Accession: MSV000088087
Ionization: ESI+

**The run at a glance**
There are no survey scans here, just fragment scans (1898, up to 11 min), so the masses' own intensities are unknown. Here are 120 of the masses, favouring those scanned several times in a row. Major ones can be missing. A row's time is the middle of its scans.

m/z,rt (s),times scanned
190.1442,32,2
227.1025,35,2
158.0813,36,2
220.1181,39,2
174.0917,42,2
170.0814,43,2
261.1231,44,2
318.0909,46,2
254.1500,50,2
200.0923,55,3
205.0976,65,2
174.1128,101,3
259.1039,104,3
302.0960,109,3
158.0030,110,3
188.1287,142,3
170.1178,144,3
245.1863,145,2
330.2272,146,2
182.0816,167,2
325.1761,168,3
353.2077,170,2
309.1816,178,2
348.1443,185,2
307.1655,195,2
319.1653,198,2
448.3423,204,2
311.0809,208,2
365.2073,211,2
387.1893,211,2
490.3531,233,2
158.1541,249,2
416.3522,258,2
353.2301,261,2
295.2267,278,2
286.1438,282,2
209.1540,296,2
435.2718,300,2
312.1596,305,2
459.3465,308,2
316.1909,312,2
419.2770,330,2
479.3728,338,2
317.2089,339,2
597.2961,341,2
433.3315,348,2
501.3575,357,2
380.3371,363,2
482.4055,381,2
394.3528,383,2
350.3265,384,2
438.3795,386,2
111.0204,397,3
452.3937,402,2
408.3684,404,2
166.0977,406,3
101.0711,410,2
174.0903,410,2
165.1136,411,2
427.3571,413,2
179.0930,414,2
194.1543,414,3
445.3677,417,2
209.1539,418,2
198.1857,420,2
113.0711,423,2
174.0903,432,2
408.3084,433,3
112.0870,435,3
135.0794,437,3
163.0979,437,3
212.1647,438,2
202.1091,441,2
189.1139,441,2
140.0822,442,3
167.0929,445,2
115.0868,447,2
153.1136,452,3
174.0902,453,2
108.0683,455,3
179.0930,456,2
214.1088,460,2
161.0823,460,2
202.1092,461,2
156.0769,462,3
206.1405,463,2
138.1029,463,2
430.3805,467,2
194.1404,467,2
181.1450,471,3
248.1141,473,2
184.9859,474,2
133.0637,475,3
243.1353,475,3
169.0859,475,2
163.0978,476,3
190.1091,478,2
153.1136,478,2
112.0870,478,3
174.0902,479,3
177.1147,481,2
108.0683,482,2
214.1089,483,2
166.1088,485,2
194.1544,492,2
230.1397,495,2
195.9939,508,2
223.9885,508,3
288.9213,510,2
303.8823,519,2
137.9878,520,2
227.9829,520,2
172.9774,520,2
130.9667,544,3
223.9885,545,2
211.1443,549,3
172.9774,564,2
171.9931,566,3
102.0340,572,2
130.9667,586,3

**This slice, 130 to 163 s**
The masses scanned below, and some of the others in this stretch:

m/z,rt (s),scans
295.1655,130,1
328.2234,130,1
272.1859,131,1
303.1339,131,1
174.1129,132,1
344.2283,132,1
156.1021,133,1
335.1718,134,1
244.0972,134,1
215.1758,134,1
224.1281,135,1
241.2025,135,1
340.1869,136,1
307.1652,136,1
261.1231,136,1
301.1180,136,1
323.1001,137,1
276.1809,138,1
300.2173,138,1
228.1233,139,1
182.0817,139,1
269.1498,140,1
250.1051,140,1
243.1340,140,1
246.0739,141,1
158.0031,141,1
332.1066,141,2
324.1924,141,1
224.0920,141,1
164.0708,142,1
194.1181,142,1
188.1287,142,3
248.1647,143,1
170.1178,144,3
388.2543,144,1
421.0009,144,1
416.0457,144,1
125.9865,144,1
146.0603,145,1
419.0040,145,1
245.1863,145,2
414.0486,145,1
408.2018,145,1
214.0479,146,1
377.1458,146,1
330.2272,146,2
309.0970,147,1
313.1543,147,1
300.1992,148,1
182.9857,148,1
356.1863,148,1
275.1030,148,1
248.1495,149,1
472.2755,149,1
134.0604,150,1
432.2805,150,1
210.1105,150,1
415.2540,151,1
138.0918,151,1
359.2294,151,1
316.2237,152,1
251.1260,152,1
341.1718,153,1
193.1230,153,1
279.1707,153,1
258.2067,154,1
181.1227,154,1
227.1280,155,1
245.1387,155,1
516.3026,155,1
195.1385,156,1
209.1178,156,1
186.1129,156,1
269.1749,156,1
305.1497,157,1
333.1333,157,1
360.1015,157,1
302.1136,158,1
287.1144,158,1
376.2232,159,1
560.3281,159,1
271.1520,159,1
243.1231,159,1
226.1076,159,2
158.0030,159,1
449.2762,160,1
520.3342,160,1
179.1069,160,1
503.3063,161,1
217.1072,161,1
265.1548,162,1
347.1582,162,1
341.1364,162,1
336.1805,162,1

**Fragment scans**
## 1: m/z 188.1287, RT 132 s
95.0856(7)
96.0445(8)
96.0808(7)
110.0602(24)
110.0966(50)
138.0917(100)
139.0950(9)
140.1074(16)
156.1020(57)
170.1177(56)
Likely formula C9H17NO3 ([M+H]+, ion C9H18NO3+). Confidence 0.99.
Peak assignments: 95.0856 = C7H11+ loss of C2H7NO3 | 96.0445 = C5H6NO+ | 96.0808 = C6H10N+ loss of C3H8O3 | 110.0602 = C6H8NO+ | 110.0966 = C7H12N+ loss of C2H6O3 | 138.0917 = C8H12NO+ | 140.1074 = C8H14NO+ loss of CH4O2 | 156.1020 = C8H14NO2+ loss of CH4O | 170.1177 = C9H16NO2+ loss of H2O

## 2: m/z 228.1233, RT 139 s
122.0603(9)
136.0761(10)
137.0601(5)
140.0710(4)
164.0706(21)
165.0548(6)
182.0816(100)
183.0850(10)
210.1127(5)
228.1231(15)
The ion is C11H18NO4+. Confidence 1.00.
Peak assignments: 122.0603 = C7H8NO+ | 136.0761 = C8H10NO+ loss of C3H8O3 | 137.0601 = C8H9O2+ loss of C3H9NO2 | 164.0706 = C9H10NO2+ | 165.0548 = C9H9O3+ | 182.0816 = C9H12NO3+ loss of C2H6O | 210.1127 = C11H16NO3+ loss of H2O | 228.1231 = C11H18NO4+ precursor

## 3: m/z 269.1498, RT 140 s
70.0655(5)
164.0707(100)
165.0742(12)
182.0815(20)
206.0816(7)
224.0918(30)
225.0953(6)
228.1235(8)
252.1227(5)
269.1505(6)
Likely formula C13H17NO4 ([M+NH4]+, ion C13H21N2O4+). Confidence 0.85.
Peak assignments: 70.0655 = C4H8N+ | 164.0707 = C9H10NO2+ | 182.0815 = C9H12NO3+ loss of C4H9NO | 206.0816 = C11H12NO3+ | 224.0918 = C11H14NO4+ loss of C2H7N | 228.1235 = C11H18NO4+ loss of C2H3N | 252.1227 = C13H18NO4+ loss of NH3 | 269.1505 = C13H21N2O4+ precursor

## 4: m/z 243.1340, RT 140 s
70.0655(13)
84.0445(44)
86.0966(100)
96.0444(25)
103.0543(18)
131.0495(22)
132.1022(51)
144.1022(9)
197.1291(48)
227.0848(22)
Likely formula C11H18N2O4 ([M+H]+, ion C11H19N2O4+). Confidence 0.91.
Candidates for C11H18N2O4 [M+H]+, with the chance of each: CC(C)CC1NC(=O)C(CCC(=O)O)NC1=O 0.08 | Pyroglutamylleucine, CC(C)CC(NC(=O)C1CCC(=O)N1)C(=O)O 0.04 | not listed 0.88
Peak assignments: 70.0655 = C4H8N+ | 84.0445 = C4H6NO+ | 86.0966 = C5H12N+ | 96.0444 = C5H6NO+ | 103.0543 = C8H7+ | 131.0495 = C9H7O+ | 132.1022 = C6H14NO2+ | 144.1022 = C7H14NO2+ loss of C4H5NO2 | 197.1291 = C10H17N2O2+ loss of CH2O2

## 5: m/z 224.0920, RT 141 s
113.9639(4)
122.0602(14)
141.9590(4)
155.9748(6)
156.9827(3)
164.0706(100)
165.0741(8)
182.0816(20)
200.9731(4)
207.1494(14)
Likely formula C11H13NO4 ([M+H]+, ion C11H14NO4+). Confidence 0.96.
Candidates for C11H13NO4 [M+H]+, with the chance of each: 3-(3-acetamido-4-hydroxyphenyl)propanoic acid, CC(=O)Nc1cc(CCC(=O)O)ccc1O 0.26 | not listed 0.74
Peak assignments: 122.0602 = C7H8NO+ | 164.0706 = C9H10NO2+ loss of C2H4O2 | 182.0816 = C9H12NO3+ loss of C2H2O

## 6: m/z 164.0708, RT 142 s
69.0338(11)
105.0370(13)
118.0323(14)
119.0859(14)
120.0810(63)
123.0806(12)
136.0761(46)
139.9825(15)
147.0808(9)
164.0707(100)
Likely formula C9H9NO2 ([M+H]+, ion C9H10NO2+). Confidence 0.92.
Candidates for C9H9NO2 [M+H]+, with the chance of each: 4-phenyl-1,3-oxazolidin-2-one, O=C1NC(c2ccccc2)CO1 0.22 | 2-methyl-5,6-dihydroisoindole-1,3-dione, CN1C(=O)C2=CCCC=C2C1=O 0.09 | 3-phenyl-1,3-oxazolidin-2-one, O=C1OCCN1c1ccccc1 0.03 | not listed 0.66
Peak assignments: 69.0338 = C4H5O+ loss of C5H5NO | 120.0810 = C8H10N+ loss of CO2 | 136.0761 = C8H10NO+ loss of CO | 164.0707 = C9H10NO2+ precursor

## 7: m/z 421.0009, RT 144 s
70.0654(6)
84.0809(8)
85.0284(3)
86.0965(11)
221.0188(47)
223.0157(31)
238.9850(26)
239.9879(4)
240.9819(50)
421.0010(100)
By mass alone: 86.0965 C5H12N+, 85.0284 C4H5O2+, 84.0809 C5H10N+, 70.0654 C4H8N+.

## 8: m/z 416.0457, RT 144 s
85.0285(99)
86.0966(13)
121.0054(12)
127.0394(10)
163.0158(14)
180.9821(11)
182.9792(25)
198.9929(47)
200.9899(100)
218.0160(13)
Best ion formula, uncertain: C12H23Cl3NO8+. What was isolated is the M+2 isotope of that ion. Confidence 0.53.

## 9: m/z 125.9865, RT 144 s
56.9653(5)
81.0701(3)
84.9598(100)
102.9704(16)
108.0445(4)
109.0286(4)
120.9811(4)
Probably not a sample metabolite as such: calcium adduct ion, CaC3H4NO2+. Confidence 0.65.

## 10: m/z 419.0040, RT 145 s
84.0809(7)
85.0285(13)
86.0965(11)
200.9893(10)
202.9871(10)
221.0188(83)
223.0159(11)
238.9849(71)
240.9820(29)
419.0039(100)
By mass alone: 86.0965 C5H12N+, 85.0285 C4H5O2+, 84.0809 C5H10N+.

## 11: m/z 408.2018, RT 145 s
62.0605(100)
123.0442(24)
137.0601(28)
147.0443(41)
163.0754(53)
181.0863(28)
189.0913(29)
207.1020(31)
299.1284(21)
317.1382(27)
Likely formula C21H29NO7 ([M+H]+, ion C21H30NO7+). Confidence 0.85.
Peak assignments: 62.0605 = C2H8NO+ | 123.0442 = C7H7O2+ | 137.0601 = C8H9O2+ | 147.0443 = C9H7O2+ | 163.0754 = C10H11O2+ | 181.0863 = C10H13O3+ | 189.0913 = C12H13O2+ | 207.1020 = C12H15O3+ | 299.1284 = C18H19O4+ | 317.1382 = C18H21O5+ loss of C3H9NO2

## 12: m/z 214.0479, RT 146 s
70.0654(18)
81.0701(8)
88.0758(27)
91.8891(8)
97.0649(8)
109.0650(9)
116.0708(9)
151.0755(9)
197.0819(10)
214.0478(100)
Neutral losses: H3PO4 to 116.0708. By mass alone: 116.0708 C5H10NO2+, 88.0758 C4H10NO+, 70.0654 C4H8N+.

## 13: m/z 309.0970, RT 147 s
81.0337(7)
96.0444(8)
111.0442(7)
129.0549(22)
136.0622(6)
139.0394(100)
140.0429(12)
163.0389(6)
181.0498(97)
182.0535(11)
Best ion formula, uncertain: C15H17O7+. Confidence 0.81.
Candidates for C15H16O7 [M+H]+, with the chance of each: OC1=CC(C2Oc3cc(O)cc(O)c3CC2O)CC(O)=C1O 0.12 | not listed 0.88
Peak assignments: 81.0337 = C5H5O+ | 111.0442 = C6H7O2+ | 129.0549 = C6H9O3+ | 139.0394 = C7H7O3+ | 163.0389 = C9H7O3+ | 181.0498 = C9H9O4+

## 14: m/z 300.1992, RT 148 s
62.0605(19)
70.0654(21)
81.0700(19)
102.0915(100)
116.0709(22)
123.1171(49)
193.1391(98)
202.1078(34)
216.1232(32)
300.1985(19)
By mass alone: 123.1171 C9H15+, 116.0709 C5H10NO2+, 102.0915 C5H12NO+, 81.0700 C6H9+, 70.0654 C4H8N+, 62.0605 C2H8NO+.

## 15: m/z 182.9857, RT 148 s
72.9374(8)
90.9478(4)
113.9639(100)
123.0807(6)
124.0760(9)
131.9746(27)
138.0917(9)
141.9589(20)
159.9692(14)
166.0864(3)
Reads as inorganic or metal-containing ion. Confidence 0.80.

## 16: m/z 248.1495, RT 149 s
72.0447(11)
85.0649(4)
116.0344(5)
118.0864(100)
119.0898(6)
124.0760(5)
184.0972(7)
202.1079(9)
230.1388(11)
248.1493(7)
Likely CCOC(=O)CCNC(=O)C(O)C(C)(C)CO (C11H21NO5, [M+H]+). Confidence 0.74. Class: Carboxylic acids and derivatives.
Candidates for C11H21NO5 [M+H]+, with the chance of each: CCOC(=O)CCNC(=O)C(O)C(C)(C)CO 0.74 | not listed 0.26
Peak assignments: 72.0447 = C3H6NO+ | 85.0649 = C5H9O+ | 116.0344 = C4H6NO3+ | 118.0864 = C5H12NO2+ (*NCCC(=O)OCC) | 124.0760 = C7H10NO+ | 184.0972 = C9H14NO3+ | 202.1079 = C9H16NO4+ loss of C2H6O | 230.1388 = C11H20NO4+ loss of H2O | 248.1493 = C11H22NO5+ precursor

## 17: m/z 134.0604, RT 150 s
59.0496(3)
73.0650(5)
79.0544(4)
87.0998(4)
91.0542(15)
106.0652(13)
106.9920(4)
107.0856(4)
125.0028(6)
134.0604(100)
Likely formula C8H7NO ([M+H]+, ion C8H8NO+).

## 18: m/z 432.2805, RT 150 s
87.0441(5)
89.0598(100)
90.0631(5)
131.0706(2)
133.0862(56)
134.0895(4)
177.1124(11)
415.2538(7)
Likely Nonaethylene glycol, OCCOCCOCCOCCOCCOCCOCCOCCOCCO (C18H38O10, [M+NH4]+). Confidence 0.88. Class: Organooxygen compounds.
Candidates for C18H38O10 [M+NH4]+, with the chance of each: Nonaethylene glycol, OCCOCCOCCOCCOCCOCCOCCOCCOCCO 0.88 | not listed 0.12
Peak assignments: 87.0441 = C4H7O2+ | 89.0598 = C4H9O2+ (*CCOCCO) | 133.0862 = C6H13O3+ (*CCOCCOCCO) | 177.1124 = C8H17O4+ (*CCOCCOCCOCCO) | 415.2538 = C18H39O10+ loss of NH3

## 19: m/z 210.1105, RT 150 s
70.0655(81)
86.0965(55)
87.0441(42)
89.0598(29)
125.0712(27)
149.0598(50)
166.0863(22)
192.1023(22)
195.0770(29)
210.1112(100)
Best ion formula, uncertain: C9H17NNaO3+. Another ion of the same compound would help confirm this. Confidence 0.85.
Peak assignments: 70.0655 = C4H8N+ | 86.0965 = C5H12N+ | 87.0441 = C4H7O2+ | 89.0598 = C4H9O2+ | 210.1112 = C9H17NNaO3+ precursor

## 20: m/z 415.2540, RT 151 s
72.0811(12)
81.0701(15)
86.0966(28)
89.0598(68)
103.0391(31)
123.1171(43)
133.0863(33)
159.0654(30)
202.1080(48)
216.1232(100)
Elutes with scan 18, and the two masses fit one molecule, C18H38O10, as [M+NH4]+ there and [M+H]+ here. Going by this scan only: By mass alone: 159.0654 C7H11O4+, 133.0863 C6H13O3+, 123.1171 C9H15+, 103.0391 C4H7O3+, 89.0598 C4H9O2+, 86.0966 C5H12N+, 81.0701 C6H9+, 72.0811 C4H10N+.

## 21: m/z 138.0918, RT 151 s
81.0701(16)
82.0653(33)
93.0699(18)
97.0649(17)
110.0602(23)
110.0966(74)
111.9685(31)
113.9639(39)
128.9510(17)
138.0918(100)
Best ion formula, uncertain: C8H12NO+. A better scan would help confirm this. Confidence 0.79.
Peak assignments: 81.0701 = C6H9+ loss of C2H3NO | 82.0653 = C5H8N+ loss of C3H4O | 93.0699 = C7H9+ loss of CH3NO | 97.0649 = C6H9O+ loss of C2H3N | 110.0602 = C6H8NO+ loss of C2H4 | 110.0966 = C7H12N+ loss of CO | 138.0918 = C8H12NO+ precursor

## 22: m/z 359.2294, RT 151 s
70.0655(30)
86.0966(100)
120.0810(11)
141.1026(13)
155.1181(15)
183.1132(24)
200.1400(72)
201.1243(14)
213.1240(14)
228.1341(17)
Tentatively Asn-Leu-Ile, CCC(C)C(NC(=O)C(CC(C)C)NC(=O)C(N)CC(N)=O)C(=O)O or a related isomer (C16H30N4O5, [M+H]+). Confidence 0.52. Class: Polypeptides.
Peak assignments: 70.0655 = C4H8N+ | 86.0966 = C5H12N+ | 120.0810 = C8H10N+ | 141.1026 = C7H13N2O+ | 155.1181 = C8H15N2O+ | 183.1132 = C9H15N2O2+ | 200.1400 = C9H18N3O2+ | 201.1243 = C9H17N2O3+ | 213.1240 = C10H17N2O3+ | 228.1341 = C10H18N3O3+

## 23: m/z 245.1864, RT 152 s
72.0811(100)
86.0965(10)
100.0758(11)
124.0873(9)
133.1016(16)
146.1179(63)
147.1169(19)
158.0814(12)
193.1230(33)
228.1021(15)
Likely formula C12H24N2O3 ([M+H]+, ion C12H25N2O3+). Confidence 0.96.
Candidates for C12H24N2O3 [M+H]+, with the chance of each: COC(=O)C(CC(C)C)NC(=O)C(N)C(C)C 0.17 | not listed 0.83
Peak assignments: 72.0811 = C4H10N+ | 86.0965 = C5H12N+ | 100.0758 = C5H10NO+ | 133.1016 = C10H13+ | 146.1179 = C7H16NO2+ loss of C5H9NO | 147.1169 = C11H15+ | 158.0814 = C7H12NO3+ loss of C5H13N

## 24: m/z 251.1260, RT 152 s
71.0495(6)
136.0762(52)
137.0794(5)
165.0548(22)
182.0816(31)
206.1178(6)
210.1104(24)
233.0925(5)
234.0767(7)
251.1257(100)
By mass alone: 71.0495 C4H7O+.

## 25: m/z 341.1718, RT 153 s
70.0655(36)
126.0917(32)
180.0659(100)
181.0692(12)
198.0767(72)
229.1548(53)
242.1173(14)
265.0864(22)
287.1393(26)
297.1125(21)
Best ion formula, uncertain: C16H25N2O6+. A better scan would help confirm this. Confidence 0.83.
Peak assignments: 70.0655 = C4H8N+ | 126.0917 = C7H12NO+ | 180.0659 = C9H10NO3+ | 198.0767 = C9H12NO4+ | 229.1548 = C11H21N2O3+ | 242.1173 = C15H16NO2+ | 287.1393 = C16H19N2O3+ loss of 3 H2O

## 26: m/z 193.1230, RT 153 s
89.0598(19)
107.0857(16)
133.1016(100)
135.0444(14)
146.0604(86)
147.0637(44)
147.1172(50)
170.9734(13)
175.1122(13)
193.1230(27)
Likely formula C12H16O2 ([M+H]+, ion C12H17O2+). A better scan would help confirm this. Confidence 0.73.
Peak assignments: 107.0857 = C8H11+ loss of C4H6O2 | 133.1016 = C10H13+ loss of C2H4O2 | 135.0444 = C8H7O2+ loss of C4H10 | 147.1172 = C11H15+ loss of CH2O2 | 175.1122 = C12H15O+ loss of H2O | 193.1230 = C12H17O2+ precursor

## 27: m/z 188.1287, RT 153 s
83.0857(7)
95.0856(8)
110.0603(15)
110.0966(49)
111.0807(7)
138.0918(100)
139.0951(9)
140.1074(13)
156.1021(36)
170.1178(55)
Likely formula C9H17NO3 ([M+H]+, ion C9H18NO3+). Confidence 0.99.
Peak assignments: 83.0857 = C6H11+ | 95.0856 = C7H11+ loss of C2H7NO3 | 110.0603 = C6H8NO+ | 110.0966 = C7H12N+ loss of C2H6O3 | 111.0807 = C7H11O+ loss of C2H7NO2 | 138.0918 = C8H12NO+ | 140.1074 = C8H14NO+ loss of CH4O2 | 156.1021 = C8H14NO2+ loss of CH4O | 170.1178 = C9H16NO2+ loss of H2O

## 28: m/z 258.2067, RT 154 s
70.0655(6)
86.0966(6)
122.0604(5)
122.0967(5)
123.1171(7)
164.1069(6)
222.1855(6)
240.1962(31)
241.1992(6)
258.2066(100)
The ion is C14H28NO3+. Confidence 0.95.
Peak assignments: 70.0655 = C4H8N+ | 86.0966 = C5H12N+ | 122.0604 = C7H8NO+ | 122.0967 = C8H12N+ | 123.1171 = C9H15+ | 222.1855 = C14H24NO+ loss of 2 H2O | 240.1962 = C14H26NO2+ loss of H2O | 258.2066 = C14H28NO3+ precursor

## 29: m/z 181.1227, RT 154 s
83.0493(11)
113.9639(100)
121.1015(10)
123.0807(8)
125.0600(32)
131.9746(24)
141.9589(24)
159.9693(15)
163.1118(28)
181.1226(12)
The ion is C11H17O2+. A better scan would help confirm this. Some main peaks are unassigned, so the spectrum may be mixed.

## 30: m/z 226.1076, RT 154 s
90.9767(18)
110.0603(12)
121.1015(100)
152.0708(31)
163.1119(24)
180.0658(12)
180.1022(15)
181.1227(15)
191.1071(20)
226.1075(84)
Likely formula C11H15NO4 ([M+H]+, ion C11H16NO4+). Confidence 0.73.
Peak assignments: 110.0603 = C6H8NO+ | 121.1015 = C9H13+ | 152.0708 = C8H10NO2+ loss of C3H6O2 | 180.0658 = C9H10NO3+ loss of C2H6O | 180.1022 = C10H14NO2+ loss of CH2O2 | 226.1075 = C11H16NO4+ precursor

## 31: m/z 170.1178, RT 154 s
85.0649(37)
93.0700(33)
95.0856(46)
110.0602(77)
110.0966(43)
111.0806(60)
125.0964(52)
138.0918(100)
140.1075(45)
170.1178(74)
This mass peaks at the same time as that of scan 1, and together they fit one molecule, C9H17NO3, as [M+H]+ there and [M+H-H2O]+ here. So this ion is probably C9H16NO2+.
Peak assignments: 85.0649 = C5H9O+ loss of C4H7NO | 93.0700 = C7H9+ loss of C2H7NO2 | 95.0856 = C7H11+ loss of C2H5NO2 | 110.0602 = C6H8NO+ loss of C3H8O | 110.0966 = C7H12N+ loss of C2H4O2 | 111.0806 = C7H11O+ loss of C2H5NO | 125.0964 = C8H13O+ loss of CH3NO | 138.0918 = C8H12NO+ loss of CH4O | 140.1075 = C8H14NO+ loss of CH2O | 170.1178 = C9H16NO2+ precursor

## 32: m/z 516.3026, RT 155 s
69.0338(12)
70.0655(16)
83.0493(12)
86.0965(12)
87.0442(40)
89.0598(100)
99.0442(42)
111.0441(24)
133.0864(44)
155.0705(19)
Best ion formula, uncertain: C22H46NO12+. Confidence 0.69.
Candidates for C22H42O12 [M+NH4]+, with the chance of each: OCCOCCOCCOCCOC1COC2C(OCCOCCOCCOCCO)COC12 0.28 | O=C(CCCCC(=O)OCCOCCOCCOCCO)OCCOCCOCCOCCO 0.06 | OCCOCCOCCOCCOCCOC1COC2C(OCCOCCOCCO)COC12 (in silico) 0.03 | not listed 0.63
Peak assignments: 69.0338 = C4H5O+ | 83.0493 = C5H7O+ | 87.0442 = C4H7O2+ | 89.0598 = C4H9O2+ | 99.0442 = C5H7O2+ | 111.0441 = C6H7O2+ | 133.0864 = C6H13O3+ | 155.0705 = C8H11O3+

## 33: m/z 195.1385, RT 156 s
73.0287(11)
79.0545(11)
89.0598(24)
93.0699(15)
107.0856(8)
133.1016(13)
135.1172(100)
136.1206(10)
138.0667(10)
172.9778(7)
Likely formula C12H18O2 ([M+H]+, ion C12H19O2+). Confidence 0.74.
Peak assignments: 73.0287 = C3H5O2+ | 79.0545 = C6H7+ | 93.0699 = C7H9+ | 107.0856 = C8H11+ loss of C4H8O2 | 133.1016 = C10H13+ loss of C2H6O2 | 135.1172 = C10H15+ loss of C2H4O2

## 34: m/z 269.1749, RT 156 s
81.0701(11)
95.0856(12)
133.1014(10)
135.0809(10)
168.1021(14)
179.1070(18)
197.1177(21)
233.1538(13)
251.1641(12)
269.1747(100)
Likely formula C15H24O4 ([M+H]+, ion C15H25O4+). Confidence 0.83.
Peak assignments: 81.0701 = C6H9+ | 95.0856 = C7H11+ | 133.1014 = C10H13+ | 135.0809 = C9H11O+ | 179.1070 = C11H15O2+ loss of C4H10O2 | 197.1177 = C11H17O3+ loss of C4H8O | 233.1538 = C15H21O2+ loss of 2 H2O | 251.1641 = C15H23O3+ loss of H2O | 269.1747 = C15H25O4+ precursor

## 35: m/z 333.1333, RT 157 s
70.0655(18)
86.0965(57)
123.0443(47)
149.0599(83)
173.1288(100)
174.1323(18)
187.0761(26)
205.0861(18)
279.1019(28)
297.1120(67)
Neutral losses: 2 H2O to 297.1120, 3 H2O to 279.1019, C6H10O4 to 187.0761. By mass alone: 173.1288 C8H17N2O2+, 123.0443 C7H7O2+, 86.0965 C5H12N+, 70.0655 C4H8N+.

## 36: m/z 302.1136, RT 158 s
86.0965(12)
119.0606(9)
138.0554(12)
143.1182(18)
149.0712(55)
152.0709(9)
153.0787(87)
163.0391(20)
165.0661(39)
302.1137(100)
[M+H]+ of C15H15N3O4; best candidate, uncertain: Cc1ncc(CO)c(C=NNc2ccc(C(=O)O)cc2)c1O. Confidence 0.53.
Candidates for C15H15N3O4 [M+H]+, with the chance of each: Cc1ncc(CO)c(C=NNc2ccc(C(=O)O)cc2)c1O 0.53 | Cc1ncc(CO)c(C=NN=Cc2ccc(O)c(O)c2)c1O 0.08 | not listed 0.39
Peak assignments: 119.0606 = C7H7N2+ | 138.0554 = C7H8NO2+ | 149.0712 = C8H9N2O+ | 152.0709 = C8H10NO2+ | 153.0787 = C8H11NO2+• | 163.0391 = C9H7O3+ | 165.0661 = C8H9N2O2+ | 302.1137 = C15H16N3O4+ precursor

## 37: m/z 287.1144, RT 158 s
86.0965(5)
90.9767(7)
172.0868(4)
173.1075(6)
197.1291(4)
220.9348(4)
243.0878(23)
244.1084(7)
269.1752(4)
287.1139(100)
[M+H]+ of C14H14N4O3; best candidate, uncertain: 10-(2-hydroxyethyl)-7,8-dimethylbenzo[g]pteridine-2,4-dione, Cc1cc2nc3c(=O)[nH]c(=O)nc-3n(CCO)c2cc1C. Confidence 0.69. Class: Pteridines and derivatives.
Candidates for C14H14N4O3 [M+H]+, with the chance of each: 10-(2-hydroxyethyl)-7,8-dimethylbenzo[g]pteridine-2,4-dione, Cc1cc2nc3c(=O)[nH]c(=O)nc-3n(CCO)c2cc1C 0.69 | not listed 0.31
Peak assignments: 172.0868 = C10H10N3+ | 173.1075 = C11H13N2+ | 243.0878 = C12H11N4O2+ loss of C2H4O | 244.1084 = C13H14N3O2+ loss of HNCO | 287.1139 = C14H15N4O3+ precursor

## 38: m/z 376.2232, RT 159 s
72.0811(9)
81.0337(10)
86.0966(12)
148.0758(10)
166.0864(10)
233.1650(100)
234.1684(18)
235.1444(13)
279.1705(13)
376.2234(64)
Likely formula C20H29N3O4 ([M+H]+, ion C20H30N3O4+). Confidence 0.84.
Candidates for C20H29N3O4 [M+H]+, with the chance of each: Phe-Ile-Pro, CCC(C)C(NC(=O)C(N)Cc1ccccc1)C(=O)N1CCCC1C(=O)O 0.05 | Leu-Phe-Pro, CC(C)CC(N)C(=O)NC(Cc1ccccc1)C(=O)N1CCCC1C(=O)O 0.04 | Phe-Leu-Pro, CC(C)CC(NC(=O)C(N)Cc1ccccc1)C(=O)N1CCCC1C(=O)O 0.04 | Ile-Phe-Pro, CCC(C)C(N)C(=O)NC(Cc1ccccc1)C(=O)N1CCCC1C(=O)O 0.04 | not listed 0.83
Peak assignments: 72.0811 = C4H10N+ | 81.0337 = C5H5O+ | 86.0966 = C5H12N+ | 148.0758 = C9H10NO+ | 166.0864 = C9H12NO2+ | 233.1650 = C14H21N2O+ | 235.1444 = C13H19N2O2+ | 279.1705 = C15H23N2O3+ loss of C5H7NO | 376.2234 = C20H30N3O4+ precursor

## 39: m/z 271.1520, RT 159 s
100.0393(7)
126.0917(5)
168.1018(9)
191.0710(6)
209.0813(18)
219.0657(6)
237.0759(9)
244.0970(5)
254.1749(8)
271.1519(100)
By mass alone: 126.0917 C7H12NO+.

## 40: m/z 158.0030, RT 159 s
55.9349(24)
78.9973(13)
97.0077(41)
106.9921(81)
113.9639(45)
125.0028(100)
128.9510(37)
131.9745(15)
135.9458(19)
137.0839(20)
Reads as inorganic or metal-containing ion. A better scan would help confirm this. Confidence 0.78.

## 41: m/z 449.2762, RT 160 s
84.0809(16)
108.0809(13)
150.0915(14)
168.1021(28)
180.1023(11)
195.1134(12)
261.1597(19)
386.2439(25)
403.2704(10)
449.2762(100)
Best ion formula, uncertain: C23H37N4O5+. A better scan would help confirm this. Confidence 0.69.
Peak assignments: 84.0809 = C5H10N+ | 108.0809 = C7H10N+ | 150.0915 = C9H12NO+ | 168.1021 = C9H14NO2+ | 180.1023 = C10H14NO2+ | 195.1134 = C10H15N2O2+ | 261.1597 = C15H21N2O2+ | 386.2439 = C22H32N3O3+ loss of CH5NO2 | 403.2704 = C22H35N4O3+ loss of CH2O2 | 449.2762 = C23H37N4O5+ precursor

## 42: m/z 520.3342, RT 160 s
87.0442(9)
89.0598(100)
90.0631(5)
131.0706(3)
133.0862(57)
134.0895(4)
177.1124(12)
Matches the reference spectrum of undecaethylene glycol. Formula C22H46O12, ion [M+NH4]+, structure OCCOCCOCCOCCOCCOCCOCCOCCOCCOCCOCCO.
Peak assignments: 87.0442 = C4H7O2+ | 89.0598 = C4H9O2+ (*CCOCCO) | 131.0706 = C6H11O3+ | 133.0862 = C6H13O3+ (*CCOCCOCCO) | 177.1124 = C8H17O4+ (*CCOCCOCCOCCO)

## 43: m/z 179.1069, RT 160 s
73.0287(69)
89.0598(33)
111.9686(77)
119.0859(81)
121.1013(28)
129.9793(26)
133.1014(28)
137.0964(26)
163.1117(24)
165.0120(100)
The ion is C11H15O2+. Confidence 0.99.
Candidates, with the chance of each: Loliolide, CC1(C)CC(O)CC2(C)OC(=O)C=C12 as [M+H-H2O]+ 0.26 | CC12CCC(=O)C=C1CCCC2=O as [M+H]+ 0.07 | 4,7a-dimethyl-2,3,6,7-tetrahydroindene-1,5-dione, CC1=C2CCC(=O)C2(C)CCC1=O as [M+H]+ 0.04 | not listed 0.63
Peak assignments: 73.0287 = C3H5O2+ | 119.0859 = C9H11+ loss of C2H4O2 | 121.1013 = C9H13+ loss of C2H2O2 | 133.1014 = C10H13+ loss of CH2O2 | 137.0964 = C9H13O+ loss of C2H2O

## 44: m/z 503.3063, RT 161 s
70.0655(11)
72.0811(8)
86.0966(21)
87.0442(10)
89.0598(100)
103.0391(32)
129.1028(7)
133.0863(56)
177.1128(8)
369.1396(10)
Elutes with scan 42, and together they fit one molecule, C22H46O12, as [M+NH4]+ there and [M+H]+ here. Going by this scan only: By mass alone: 133.0863 C6H13O3+, 129.1028 C6H13N2O+, 103.0391 C4H7O3+, 89.0598 C4H9O2+, 87.0442 C4H7O2+, 86.0966 C5H12N+, 72.0811 C4H10N+, 70.0655 C4H8N+.

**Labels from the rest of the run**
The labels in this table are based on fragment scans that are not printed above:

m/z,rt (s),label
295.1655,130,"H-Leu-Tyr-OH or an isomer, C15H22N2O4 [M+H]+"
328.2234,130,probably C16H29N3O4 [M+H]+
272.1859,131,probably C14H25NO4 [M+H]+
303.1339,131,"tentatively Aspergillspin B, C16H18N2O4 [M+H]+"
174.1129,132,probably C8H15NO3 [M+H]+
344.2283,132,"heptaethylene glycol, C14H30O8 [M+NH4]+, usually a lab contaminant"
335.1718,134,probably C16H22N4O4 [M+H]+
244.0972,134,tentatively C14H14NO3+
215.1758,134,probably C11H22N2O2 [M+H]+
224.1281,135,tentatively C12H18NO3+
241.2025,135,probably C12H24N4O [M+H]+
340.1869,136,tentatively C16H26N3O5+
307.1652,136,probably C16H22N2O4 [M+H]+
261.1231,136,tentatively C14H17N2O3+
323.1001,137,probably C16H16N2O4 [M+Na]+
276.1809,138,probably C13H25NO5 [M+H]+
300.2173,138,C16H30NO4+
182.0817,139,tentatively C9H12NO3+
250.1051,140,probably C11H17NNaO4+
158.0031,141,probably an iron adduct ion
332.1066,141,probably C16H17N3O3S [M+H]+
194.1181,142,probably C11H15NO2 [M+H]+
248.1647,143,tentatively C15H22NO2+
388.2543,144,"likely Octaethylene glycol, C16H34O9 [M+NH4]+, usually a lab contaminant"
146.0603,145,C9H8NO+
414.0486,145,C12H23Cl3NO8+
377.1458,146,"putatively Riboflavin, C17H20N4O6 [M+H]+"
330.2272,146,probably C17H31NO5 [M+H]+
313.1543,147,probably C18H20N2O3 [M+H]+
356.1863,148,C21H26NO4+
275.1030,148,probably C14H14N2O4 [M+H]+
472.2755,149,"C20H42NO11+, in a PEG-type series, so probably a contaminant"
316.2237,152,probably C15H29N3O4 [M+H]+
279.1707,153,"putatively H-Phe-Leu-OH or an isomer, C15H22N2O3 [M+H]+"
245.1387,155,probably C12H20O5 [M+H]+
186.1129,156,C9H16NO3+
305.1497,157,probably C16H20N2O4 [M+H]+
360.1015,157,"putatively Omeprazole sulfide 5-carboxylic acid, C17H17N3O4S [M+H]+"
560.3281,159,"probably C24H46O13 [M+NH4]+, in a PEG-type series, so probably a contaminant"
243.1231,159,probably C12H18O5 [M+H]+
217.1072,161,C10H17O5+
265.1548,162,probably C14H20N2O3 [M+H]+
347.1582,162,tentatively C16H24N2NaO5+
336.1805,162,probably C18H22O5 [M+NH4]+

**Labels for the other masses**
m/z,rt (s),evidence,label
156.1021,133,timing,probably [M+H-H2O]+ of the molecule that gives 174.1129 (C8H15NO3)
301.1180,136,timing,probably [M+H]+ of the molecule that gives 323.1001 (C16H16N2O4)
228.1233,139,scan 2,C11H18NO4+
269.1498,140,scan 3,probably C13H17NO4 [M+NH4]+
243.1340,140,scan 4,probably C11H18N2O4 [M+H]+
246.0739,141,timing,probably [M+Na]+ of the molecule that gives 224.0920 (C11H13NO4)
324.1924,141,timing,probably [M+NH4]+ of the molecule that gives 307.1652 (C16H22N2O4)
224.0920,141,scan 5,probably C11H13NO4 [M+H]+
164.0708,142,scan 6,probably C9H9NO2 [M+H]+
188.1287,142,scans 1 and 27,probably C9H17NO3 [M+H]+
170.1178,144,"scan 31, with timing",probably [M+H-H2O]+ of the molecule that gives 188.1287 (C9H17NO3)
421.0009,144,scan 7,no label
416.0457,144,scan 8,perhaps an isotope peak of C12H23Cl3NO8+
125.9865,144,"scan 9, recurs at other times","probably a calcium adduct ion (perhaps background, or a peak's tail)"
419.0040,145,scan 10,no label
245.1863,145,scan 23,probably C12H24N2O3 [M+H]+
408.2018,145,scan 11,probably C21H29NO7 [M+H]+
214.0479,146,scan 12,no label
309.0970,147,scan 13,tentatively C15H17O7+
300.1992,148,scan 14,no label
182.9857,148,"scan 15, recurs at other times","probably an inorganic or metal-containing ion (perhaps background, or a peak's tail)"
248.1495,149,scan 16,"likely CCOC(=O)CCNC(=O)C(O)C(C)(C)CO, C11H21NO5 [M+H]+"
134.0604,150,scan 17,probably C8H7NO [M+H]+
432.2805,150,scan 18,"likely Nonaethylene glycol, C18H38O10 [M+NH4]+, usually a lab contaminant"
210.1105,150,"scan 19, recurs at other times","tentatively C9H17NNaO3+ (perhaps background, or a peak's tail)"
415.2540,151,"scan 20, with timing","probably [M+H]+ of the molecule that gives 432.2805 (likely Nonaethylene glycol), usually a lab contaminant"
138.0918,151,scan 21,tentatively C8H12NO+
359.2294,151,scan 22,"tentatively Asn-Leu-Ile or an isomer, C16H30N4O5 [M+H]+"
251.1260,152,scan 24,no label
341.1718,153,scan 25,tentatively C16H25N2O6+
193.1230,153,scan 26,probably C12H16O2 [M+H]+
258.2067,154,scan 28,C14H28NO3+
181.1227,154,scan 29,probably C11H17O2+ (the spectrum may be mixed)
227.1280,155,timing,probably [M+H-H2O]+ of the molecule that gives 245.1387 (C12H20O5)
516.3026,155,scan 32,"tentatively C22H46NO12+, in a PEG-type series, so probably a contaminant"
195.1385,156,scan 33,probably C12H18O2 [M+H]+
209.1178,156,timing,probably [M+H-2H2O]+ of the molecule that gives 245.1387 (C12H20O5)
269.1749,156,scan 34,probably C15H24O4 [M+H]+
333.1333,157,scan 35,no label
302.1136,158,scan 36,"tentatively Cc1ncc(CO)c(C=NNc2ccc(C(=O)O)cc2)c1O, C15H15N3O4 [M+H]+"
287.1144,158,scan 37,"tentatively 10-(2-hydroxyethyl)-7,8-dimethylbenzo[g]pteridine-2,4-dione, C14H14N4O3 [M+H]+"
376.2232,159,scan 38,probably C20H29N3O4 [M+H]+
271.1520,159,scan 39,no label
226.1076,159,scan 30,probably C11H15NO4 [M+H]+
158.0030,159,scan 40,probably an inorganic or metal-containing ion
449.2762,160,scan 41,tentatively C23H37N4O5+
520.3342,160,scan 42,"putatively undecaethylene glycol, C22H46O12 [M+NH4]+, usually a lab contaminant"
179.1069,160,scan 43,C11H15O2+
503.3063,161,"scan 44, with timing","probably [M+H]+ of the molecule that gives 520.3342 (putatively undecaethylene glycol), usually a lab contaminant"
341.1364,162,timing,probably [M+Na]+ of the molecule that gives 336.1805 (C18H22O5)

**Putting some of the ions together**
- At 132 s, 2 masses probably come from one molecule, C8H15NO3: 174.1129 [M+H]+ and 156.1021 [M+H-H2O]+.
- At 136 s, 2 masses probably come from one molecule, C16H22N2O4: 307.1652 [M+H]+ and 324.1924 [M+NH4]+.
- At 137 s, 2 masses probably come from one molecule, C16H16N2O4: 323.1001 [M+Na]+ and 301.1180 [M+H]+.
- At 141 s, 2 masses probably come from one molecule, C11H13NO4: 224.0920 [M+H]+ and 246.0739 [M+Na]+.
- At 142 s, 2 masses probably come from one molecule, C9H17NO3: 188.1287 [M+H]+ and 170.1178 [M+H-H2O]+.
- At 150 s, 2 masses probably come from one molecule, likely Nonaethylene glycol (C18H38O10), usually a lab contaminant: 432.2805 [M+NH4]+ and 415.2540 [M+H]+.
- At 155 s, 3 masses probably come from one molecule, C12H20O5: 245.1387 [M+H]+, 227.1280 [M+H-H2O]+ and 209.1178 [M+H-2H2O]+.
- At 160 s, 2 masses probably come from one molecule, putatively undecaethylene glycol (C22H46O12), usually a lab contaminant: 520.3342 [M+NH4]+ and 503.3063 [M+H]+.
- At 162 s, 2 masses probably come from one molecule, C18H22O5: 336.1805 [M+NH4]+ and 341.1364 [M+Na]+.